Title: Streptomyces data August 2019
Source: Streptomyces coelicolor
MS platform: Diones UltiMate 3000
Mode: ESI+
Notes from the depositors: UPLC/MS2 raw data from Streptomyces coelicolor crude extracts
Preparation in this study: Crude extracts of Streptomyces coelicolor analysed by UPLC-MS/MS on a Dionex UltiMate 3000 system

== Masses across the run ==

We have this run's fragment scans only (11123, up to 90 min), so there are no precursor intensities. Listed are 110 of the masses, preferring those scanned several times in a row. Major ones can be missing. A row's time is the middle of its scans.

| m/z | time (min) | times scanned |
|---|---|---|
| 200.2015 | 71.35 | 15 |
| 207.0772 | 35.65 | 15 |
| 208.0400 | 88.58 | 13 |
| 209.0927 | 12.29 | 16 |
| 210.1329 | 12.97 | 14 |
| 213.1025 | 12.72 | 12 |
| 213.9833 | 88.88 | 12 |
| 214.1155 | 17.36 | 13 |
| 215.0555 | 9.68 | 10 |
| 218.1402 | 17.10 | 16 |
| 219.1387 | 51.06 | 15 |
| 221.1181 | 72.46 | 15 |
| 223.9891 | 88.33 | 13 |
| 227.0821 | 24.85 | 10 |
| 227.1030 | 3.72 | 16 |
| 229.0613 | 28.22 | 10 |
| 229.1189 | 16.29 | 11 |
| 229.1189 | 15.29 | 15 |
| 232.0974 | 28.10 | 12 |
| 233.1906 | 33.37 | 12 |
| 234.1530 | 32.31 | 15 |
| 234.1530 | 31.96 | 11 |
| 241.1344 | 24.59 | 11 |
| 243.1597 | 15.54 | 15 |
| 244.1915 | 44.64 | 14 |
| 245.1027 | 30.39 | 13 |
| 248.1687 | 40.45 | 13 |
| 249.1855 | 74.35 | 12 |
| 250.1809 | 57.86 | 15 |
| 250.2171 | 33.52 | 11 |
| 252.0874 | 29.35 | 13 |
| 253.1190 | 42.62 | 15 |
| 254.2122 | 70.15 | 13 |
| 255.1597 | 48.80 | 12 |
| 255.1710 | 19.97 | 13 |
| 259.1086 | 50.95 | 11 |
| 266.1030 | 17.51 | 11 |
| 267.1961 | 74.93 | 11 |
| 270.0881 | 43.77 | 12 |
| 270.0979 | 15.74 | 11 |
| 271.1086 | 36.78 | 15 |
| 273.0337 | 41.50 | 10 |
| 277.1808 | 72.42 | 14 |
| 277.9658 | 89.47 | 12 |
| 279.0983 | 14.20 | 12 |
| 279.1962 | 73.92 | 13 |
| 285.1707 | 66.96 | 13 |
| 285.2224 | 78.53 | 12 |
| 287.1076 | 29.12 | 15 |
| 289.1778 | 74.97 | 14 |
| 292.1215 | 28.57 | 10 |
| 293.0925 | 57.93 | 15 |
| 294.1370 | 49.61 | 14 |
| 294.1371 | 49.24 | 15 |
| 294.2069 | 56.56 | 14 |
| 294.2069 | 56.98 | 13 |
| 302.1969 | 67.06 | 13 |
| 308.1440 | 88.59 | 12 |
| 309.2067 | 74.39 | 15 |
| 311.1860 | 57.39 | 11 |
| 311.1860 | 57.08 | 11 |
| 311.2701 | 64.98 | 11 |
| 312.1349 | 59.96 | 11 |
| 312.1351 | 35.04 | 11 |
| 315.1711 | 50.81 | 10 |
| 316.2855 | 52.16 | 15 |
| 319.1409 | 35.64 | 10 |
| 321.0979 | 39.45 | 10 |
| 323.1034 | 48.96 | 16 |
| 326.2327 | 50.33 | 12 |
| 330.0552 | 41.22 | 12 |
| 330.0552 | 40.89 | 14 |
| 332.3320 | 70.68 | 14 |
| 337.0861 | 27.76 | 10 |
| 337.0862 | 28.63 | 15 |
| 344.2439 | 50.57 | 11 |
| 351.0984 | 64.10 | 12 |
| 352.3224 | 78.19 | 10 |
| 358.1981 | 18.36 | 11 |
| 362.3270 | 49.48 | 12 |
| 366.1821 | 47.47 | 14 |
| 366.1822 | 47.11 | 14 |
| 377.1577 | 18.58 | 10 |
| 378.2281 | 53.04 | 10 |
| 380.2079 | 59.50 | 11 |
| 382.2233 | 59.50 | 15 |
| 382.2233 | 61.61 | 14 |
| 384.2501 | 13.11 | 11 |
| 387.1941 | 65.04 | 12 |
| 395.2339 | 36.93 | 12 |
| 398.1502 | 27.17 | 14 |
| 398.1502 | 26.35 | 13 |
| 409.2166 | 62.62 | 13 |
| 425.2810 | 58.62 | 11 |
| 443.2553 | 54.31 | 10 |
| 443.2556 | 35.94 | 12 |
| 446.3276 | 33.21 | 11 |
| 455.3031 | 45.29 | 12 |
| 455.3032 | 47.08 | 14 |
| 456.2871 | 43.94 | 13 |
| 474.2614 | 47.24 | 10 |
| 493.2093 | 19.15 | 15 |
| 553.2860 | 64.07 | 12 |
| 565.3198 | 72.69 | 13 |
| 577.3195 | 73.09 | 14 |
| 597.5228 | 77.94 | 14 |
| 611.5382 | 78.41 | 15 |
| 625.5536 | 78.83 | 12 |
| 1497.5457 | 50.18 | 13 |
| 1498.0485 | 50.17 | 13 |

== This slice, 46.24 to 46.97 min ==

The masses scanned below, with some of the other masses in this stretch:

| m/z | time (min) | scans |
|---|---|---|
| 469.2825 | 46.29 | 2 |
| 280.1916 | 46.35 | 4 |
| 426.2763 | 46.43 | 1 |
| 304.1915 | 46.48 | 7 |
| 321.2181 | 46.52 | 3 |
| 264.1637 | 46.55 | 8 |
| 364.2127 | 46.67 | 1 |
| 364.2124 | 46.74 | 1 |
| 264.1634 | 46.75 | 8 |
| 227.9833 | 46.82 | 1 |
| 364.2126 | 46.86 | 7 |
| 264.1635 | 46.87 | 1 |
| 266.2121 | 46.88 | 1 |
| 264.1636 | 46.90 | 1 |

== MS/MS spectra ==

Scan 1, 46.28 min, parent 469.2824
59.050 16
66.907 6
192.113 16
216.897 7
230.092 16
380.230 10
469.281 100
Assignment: Ion formula probably C26H37N4O4+. Estimated probability 0.50.
Assigned peaks: 469.281 = precursor | 230.092 = C12H12N3O2+ | 192.113 = C10H14N3O+ | 59.050 = C3H7O+

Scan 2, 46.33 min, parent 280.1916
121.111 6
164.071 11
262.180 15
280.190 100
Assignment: Likely formula C16H25NO3 ([M+H]+, ion C16H26NO3+). Estimated probability 0.84.
Assigned peaks: 280.190 = precursor | 262.180 = C16H24NO2+ loss of H2O | 164.071 = C9H10NO2+
Chance of each structure for C16H25NO3 [M+H]+: CCCCC(O)(CC)CN(C)c1ccc(C(=O)O)cc1 (in silico) (0.10) | CC1CC2C(O)C(=O)C3CCCN4CCC(O)C2C34C1 (0.04) | CC1CC(O)C2(CCCN3CCCC32)C2CC(=O)OC12 (0.04) | CC1CC2(O)C(O)C(=O)C3CCCN4CCCC2C34C1 (0.03) | not listed (0.79)

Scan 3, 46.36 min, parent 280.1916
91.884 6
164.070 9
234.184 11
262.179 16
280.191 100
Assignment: Likely formula C16H25NO3 ([M+H]+, ion C16H26NO3+). Estimated probability 0.86.
Assigned peaks: 280.191 = precursor | 262.179 = C16H24NO2+ loss of H2O | 164.070 = C9H10NO2+
Chance of each structure for C16H25NO3 [M+H]+: CCCCCCCNC(Cc1ccc(O)cc1)C(=O)O (0.12) | not listed (0.88)

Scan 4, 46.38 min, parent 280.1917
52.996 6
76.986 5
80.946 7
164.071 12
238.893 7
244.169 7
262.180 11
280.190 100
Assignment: The ion is C16H26NO3+. Estimated probability 0.97.
Assigned peaks: 280.190 = precursor | 262.180 = C16H24NO2+ loss of H2O | 244.169 = C16H22NO+ loss of 2 H2O | 164.071 = C9H10NO2+
Chance of each structure for C16H25NO3 [M+H]+: Serratine, CC1(O)CC(O)C23CCCN4CCCC42C(=O)CC3C1 (0.27) | CC1CC(O)C23CCCN4CCCC42C(=O)CC3C1O (0.11) | CC1CC2CC(=O)C3(O)CCCN4CCCC23C4(O)C1 (0.09) | not listed (0.53)

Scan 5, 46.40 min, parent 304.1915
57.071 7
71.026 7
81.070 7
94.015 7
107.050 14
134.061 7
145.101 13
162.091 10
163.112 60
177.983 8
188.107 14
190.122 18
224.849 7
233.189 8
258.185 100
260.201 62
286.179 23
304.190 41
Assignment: The ion is C18H26NO3+. Estimated probability 0.99.
Assigned peaks: 304.190 = precursor | 260.201 = C17H26NO+ loss of CO2 | 258.185 = C17H24NO+ loss of CH2O2 | 190.122 = C12H16NO+ | 188.107 = C12H14NO+ | 163.112 = C11H15O+ | 162.091 = C10H12NO+ | 145.101 = C11H13+ | 134.061 = C8H8NO+ | 107.050 = C7H7O+ | 81.070 = C6H9+ | 57.071 = C4H9+

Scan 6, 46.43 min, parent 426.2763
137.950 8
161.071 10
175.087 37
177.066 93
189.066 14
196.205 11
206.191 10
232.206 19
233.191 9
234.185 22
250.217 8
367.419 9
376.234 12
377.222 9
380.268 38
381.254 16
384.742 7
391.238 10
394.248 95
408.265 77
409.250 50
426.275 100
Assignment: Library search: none. No confident formula. Mass differences fit NH3 to 409.250, H2O to 408.265, H2O + NH3 to 391.238, CH3NO to 381.254.

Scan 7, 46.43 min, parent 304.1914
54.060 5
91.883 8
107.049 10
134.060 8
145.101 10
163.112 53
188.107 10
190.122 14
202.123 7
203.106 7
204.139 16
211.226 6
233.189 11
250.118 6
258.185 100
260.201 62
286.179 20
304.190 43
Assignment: The ion is C18H26NO3+. Estimated probability 0.99.
Assigned peaks: 304.190 = precursor | 260.201 = C17H26NO+ loss of CO2 | 258.185 = C17H24NO+ loss of CH2O2 | 204.139 = C13H18NO+ | 203.106 = C13H15O2+ | 202.123 = C13H16NO+ | 190.122 = C12H16NO+ | 188.107 = C12H14NO+ | 163.112 = C11H15O+ | 145.101 = C11H13+ | 134.060 = C8H8NO+ | 107.049 = C7H7O+

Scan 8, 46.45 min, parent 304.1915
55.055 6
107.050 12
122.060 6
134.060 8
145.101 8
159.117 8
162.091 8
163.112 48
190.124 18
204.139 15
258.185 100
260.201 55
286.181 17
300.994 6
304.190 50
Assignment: The ion is C18H26NO3+. Estimated probability 0.99.
Assigned peaks: 304.190 = precursor | 286.181 = C18H24NO2+ loss of H2O | 260.201 = C17H26NO+ loss of CO2 | 258.185 = C17H24NO+ loss of CH2O2 | 204.139 = C13H18NO+ | 190.124 = C12H16NO+ | 163.112 = C11H15O+ | 162.091 = C10H12NO+ | 159.117 = C12H15+ | 145.101 = C11H13+ | 134.060 = C8H8NO+ | 122.060 = C7H8NO+ | 107.050 = C7H7O+ | 55.055 = C4H7+

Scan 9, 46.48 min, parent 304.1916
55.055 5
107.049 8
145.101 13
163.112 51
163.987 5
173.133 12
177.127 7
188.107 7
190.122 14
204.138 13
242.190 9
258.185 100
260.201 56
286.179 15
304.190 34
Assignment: The ion is C18H26NO3+. Estimated probability 0.99.
Assigned peaks: 304.190 = precursor | 260.201 = C17H26NO+ loss of CO2 | 258.185 = C17H24NO+ loss of CH2O2 | 242.190 = C17H24N+ loss of CH2O3 | 204.138 = C13H18NO+ | 190.122 = C12H16NO+ | 188.107 = C12H14NO+ | 177.127 = C12H17O+ | 173.133 = C13H17+ | 163.112 = C11H15O+ | 145.101 = C11H13+ | 107.049 = C7H7O+ | 55.055 = C4H7+

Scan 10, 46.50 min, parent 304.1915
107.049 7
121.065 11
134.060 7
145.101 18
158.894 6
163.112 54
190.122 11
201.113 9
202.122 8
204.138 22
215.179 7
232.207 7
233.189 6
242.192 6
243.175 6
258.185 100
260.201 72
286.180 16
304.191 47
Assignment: The ion is C18H26NO3+. Estimated probability 0.99.
Assigned peaks: 304.191 = precursor | 286.180 = C18H24NO2+ loss of H2O | 260.201 = C17H26NO+ loss of CO2 | 258.185 = C17H24NO+ loss of CH2O2 | 243.175 = C17H23O+ loss of CH3NO2 | 233.189 = C16H25O+ loss of C2HNO2 | 215.179 = C16H23+ loss of C2H3NO3 | 204.138 = C13H18NO+ | 202.122 = C13H16NO+ | 190.122 = C12H16NO+ | 163.112 = C11H15O+ | 145.101 = C11H13+ | 134.060 = C8H8NO+ | 121.065 = C8H9O+ | 107.049 = C7H7O+

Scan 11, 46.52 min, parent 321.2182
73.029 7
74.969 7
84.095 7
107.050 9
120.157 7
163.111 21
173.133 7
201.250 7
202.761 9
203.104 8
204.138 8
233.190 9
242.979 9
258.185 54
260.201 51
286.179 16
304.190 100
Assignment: Likely formula C18H25NO3 ([M+NH4]+, ion C18H29N2O3+). Estimated probability 0.79.
Assigned peaks: 260.201 = C17H26NO+ loss of CH3NO2 | 258.185 = C17H24NO+ loss of CH5NO2 | 233.190 = C16H25O+ loss of C2H4N2O2 | 204.138 = C13H18NO+ | 173.133 = C13H17+ | 163.111 = C11H15O+ | 107.050 = C7H7O+ | 73.029 = C3H5O2+

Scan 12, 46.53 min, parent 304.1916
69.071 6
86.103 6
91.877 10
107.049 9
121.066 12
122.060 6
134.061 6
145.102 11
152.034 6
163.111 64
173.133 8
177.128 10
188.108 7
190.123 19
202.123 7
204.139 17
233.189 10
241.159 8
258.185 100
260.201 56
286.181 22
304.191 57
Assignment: Comes out with scan 11, and together they fit one molecule, C18H25NO3, as [M+NH4]+ there and [M+H]+ here. The ion is then C18H26NO3+.
Assigned peaks: 304.191 = precursor | 286.181 = C18H24NO2+ loss of H2O | 260.201 = C17H26NO+ loss of CO2 | 258.185 = C17H24NO+ loss of CH2O2 | 241.159 = C17H21O+ loss of CH5NO2 | 233.189 = C16H25O+ loss of C2HNO2 | 204.139 = C13H18NO+ | 202.123 = C13H16NO+ | 190.123 = C12H16NO+ | 177.128 = C12H17O+ | 173.133 = C13H17+ | 163.111 = C11H15O+ | 152.034 = C7H6NO3+ | 145.102 = C11H13+ | 134.061 = C8H8NO+ | 122.060 = C7H8NO+ | 121.066 = C8H9O+ | 107.049 = C7H7O+ | 69.071 = C5H9+

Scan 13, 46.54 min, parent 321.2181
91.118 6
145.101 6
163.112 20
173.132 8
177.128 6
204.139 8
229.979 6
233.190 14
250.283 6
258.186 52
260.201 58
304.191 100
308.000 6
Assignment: Likely formula C18H25NO3 ([M+NH4]+, ion C18H29N2O3+). Estimated probability 0.80.
Assigned peaks: 304.191 = C18H26NO3+ loss of NH3 | 260.201 = C17H26NO+ loss of CH3NO2 | 258.186 = C17H24NO+ loss of CH5NO2 | 233.190 = C16H25O+ loss of C2H4N2O2 | 204.139 = C13H18NO+ | 177.128 = C12H17O+ | 173.132 = C13H17+ | 163.112 = C11H15O+ | 145.101 = C11H13+

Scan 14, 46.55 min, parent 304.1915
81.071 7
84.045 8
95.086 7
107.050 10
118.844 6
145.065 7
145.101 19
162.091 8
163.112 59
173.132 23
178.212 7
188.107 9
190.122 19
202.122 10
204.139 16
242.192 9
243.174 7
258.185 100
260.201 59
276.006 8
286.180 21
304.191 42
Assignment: Elutes with scan 11, and the two masses fit one molecule, C18H25NO3, as [M+NH4]+ there and [M+H]+ here. That would make the ion C18H26NO3+.
Assigned peaks: 304.191 = precursor | 286.180 = C18H24NO2+ loss of H2O | 260.201 = C17H26NO+ loss of CO2 | 258.185 = C17H24NO+ loss of CH2O2 | 243.174 = C17H23O+ loss of CH3NO2 | 204.139 = C13H18NO+ | 202.122 = C13H16NO+ | 190.122 = C12H16NO+ | 188.107 = C12H14NO+ | 173.132 = C13H17+ | 163.112 = C11H15O+ | 162.091 = C10H12NO+ | 145.101 = C11H13+ | 145.065 = C10H9O+ | 107.050 = C7H7O+ | 95.086 = C7H11+ | 84.045 = C4H6NO+ | 81.071 = C6H9+

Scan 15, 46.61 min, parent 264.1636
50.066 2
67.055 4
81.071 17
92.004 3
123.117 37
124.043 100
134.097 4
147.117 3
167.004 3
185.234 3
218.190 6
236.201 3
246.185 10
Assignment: Likely formula C12H25NO3S ([M+H]+, ion C12H26NO3S+). Estimated probability 0.85.
Assigned peaks: 134.097 = C9H12N+ | 124.043 = C3H10NO2S+ | 123.117 = C9H15+ | 81.071 = C6H9+

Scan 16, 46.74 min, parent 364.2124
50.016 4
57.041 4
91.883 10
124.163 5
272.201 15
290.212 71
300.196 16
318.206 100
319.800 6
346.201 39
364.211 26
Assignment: Likely formula C20H29NO5 ([M+H]+, ion C20H30NO5+). Estimated probability 0.89.
Assigned peaks: 364.211 = precursor | 346.201 = C20H28NO4+ loss of H2O | 318.206 = C19H28NO3+ loss of CH2O2 | 300.196 = C19H26NO2+ loss of CH2O2 + H2O | 290.212 = C18H28NO2+ loss of C2H2O3 | 272.201 = C18H26NO+ loss of C2H4O4
Chance of each structure for C20H29NO5 [M+H]+: CCCCCCCCCCCC1=C(O)C(=O)C2=C(NC(C(=O)O)C2)C1=O (in silico) (0.16) | not listed (0.84)

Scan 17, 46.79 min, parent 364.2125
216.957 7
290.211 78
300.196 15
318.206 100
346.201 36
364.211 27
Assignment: Likely formula C20H29NO5 ([M+H]+, ion C20H30NO5+). Estimated probability 0.89.
Assigned peaks: 364.211 = precursor | 346.201 = C20H28NO4+ loss of H2O | 318.206 = C19H28NO3+ loss of CH2O2 | 300.196 = C19H26NO2+ loss of CH2O2 + H2O | 290.211 = C18H28NO2+ loss of C2H2O3
Chance of each structure for C20H29NO5 [M+H]+: CCCCCCCCCCCC1=C(O)C(=O)C2=C(NC(C(=O)O)C2)C1=O (in silico) (0.16) | not listed (0.84)

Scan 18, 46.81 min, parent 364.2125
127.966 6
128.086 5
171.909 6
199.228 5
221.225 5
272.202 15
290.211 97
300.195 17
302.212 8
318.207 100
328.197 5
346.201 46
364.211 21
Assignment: Likely formula C20H29NO5 ([M+H]+, ion C20H30NO5+). Estimated probability 0.90.
Assigned peaks: 364.211 = precursor | 346.201 = C20H28NO4+ loss of H2O | 318.207 = C19H28NO3+ loss of CH2O2 | 302.212 = C19H28NO2+ loss of CH2O3 | 300.195 = C19H26NO2+ loss of CH2O2 + H2O | 290.211 = C18H28NO2+ loss of C2H2O3 | 272.202 = C18H26NO+ loss of C2H4O4
Chance of each structure for C20H29NO5 [M+H]+: CCCCCCCCCCCC1=C(O)C(=O)C2=C(NC(C(=O)O)C2)C1=O (in silico) (0.16) | not listed (0.84)

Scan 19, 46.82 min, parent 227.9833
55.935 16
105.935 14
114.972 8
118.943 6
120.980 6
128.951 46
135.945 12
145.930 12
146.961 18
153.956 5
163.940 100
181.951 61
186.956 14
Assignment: Likely inorganic or metal-containing ion. Estimated probability 0.80.

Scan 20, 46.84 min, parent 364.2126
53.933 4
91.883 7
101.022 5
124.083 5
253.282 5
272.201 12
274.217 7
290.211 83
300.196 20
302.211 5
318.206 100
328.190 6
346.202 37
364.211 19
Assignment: Likely formula C20H29NO5 ([M+H]+, ion C20H30NO5+). Estimated probability 0.90.
Assigned peaks: 364.211 = precursor | 346.202 = C20H28NO4+ loss of H2O | 328.190 = C20H26NO3+ loss of 2 H2O | 318.206 = C19H28NO3+ loss of CH2O2 | 302.211 = C19H28NO2+ loss of CH2O3 | 300.196 = C19H26NO2+ loss of CH2O2 + H2O | 290.211 = C18H28NO2+ loss of C2H2O3 | 274.217 = C18H28NO+ loss of C2H2O4 | 272.201 = C18H26NO+ loss of C2H4O4
Chance of each structure for C20H29NO5 [M+H]+: CCCCCCCCCCCC1=C(O)C(=O)C2=C(NC(C(=O)O)C2)C1=O (in silico) (0.16) | not listed (0.84)

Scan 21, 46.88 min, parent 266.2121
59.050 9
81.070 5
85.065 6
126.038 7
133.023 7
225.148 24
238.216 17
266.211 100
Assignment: Ion formula probably C16H28NO2+.

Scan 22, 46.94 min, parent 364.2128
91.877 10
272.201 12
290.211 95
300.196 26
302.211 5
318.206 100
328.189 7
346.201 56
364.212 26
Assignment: Likely formula C20H29NO5 ([M+H]+, ion C20H30NO5+). Estimated probability 0.90.
Assigned peaks: 364.212 = precursor | 346.201 = C20H28NO4+ loss of H2O | 318.206 = C19H28NO3+ loss of CH2O2 | 302.211 = C19H28NO2+ loss of CH2O3 | 300.196 = C19H26NO2+ loss of CH2O2 + H2O | 290.211 = C18H28NO2+ loss of C2H2O3 | 272.201 = C18H26NO+ loss of C2H4O4
Chance of each structure for C20H29NO5 [M+H]+: CCCCCCCCCCCC1=C(O)C(=O)C2=C(NC(C(=O)O)C2)C1=O (in silico) (0.16) | not listed (0.84)

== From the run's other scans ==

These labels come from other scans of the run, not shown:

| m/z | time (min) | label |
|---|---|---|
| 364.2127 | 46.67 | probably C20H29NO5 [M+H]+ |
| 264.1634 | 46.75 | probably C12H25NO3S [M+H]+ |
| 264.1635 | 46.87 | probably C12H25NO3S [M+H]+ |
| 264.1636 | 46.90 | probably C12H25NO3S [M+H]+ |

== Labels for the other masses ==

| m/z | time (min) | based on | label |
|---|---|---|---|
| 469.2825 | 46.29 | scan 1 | tentatively C26H37N4O4+ |
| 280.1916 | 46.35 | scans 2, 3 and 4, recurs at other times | probably C16H25NO3 [M+H]+ (perhaps background, or a peak's tail) |
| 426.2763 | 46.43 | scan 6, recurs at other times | not assigned (perhaps background, or a peak's tail) |
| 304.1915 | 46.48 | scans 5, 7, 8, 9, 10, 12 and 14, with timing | probably [M+H]+ of the molecule that gives 321.2181 (C18H25NO3) |
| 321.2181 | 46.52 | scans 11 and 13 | probably C18H25NO3 [M+NH4]+ |
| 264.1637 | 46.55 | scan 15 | probably C12H25NO3S [M+H]+ |
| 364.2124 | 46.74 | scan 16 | probably C20H29NO5 [M+H]+ |
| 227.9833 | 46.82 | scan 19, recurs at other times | probably an inorganic or metal-containing ion (perhaps background, or a peak's tail) |
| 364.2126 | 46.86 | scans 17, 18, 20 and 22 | probably C20H29NO5 [M+H]+ |
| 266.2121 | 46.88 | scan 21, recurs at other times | tentatively C16H28NO2+ (perhaps background, or a peak's tail) |

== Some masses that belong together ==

- At 46.52 min, 2 masses probably come from one molecule, C18H25NO3: 321.2181 [M+NH4]+ and 304.1915 [M+H]+.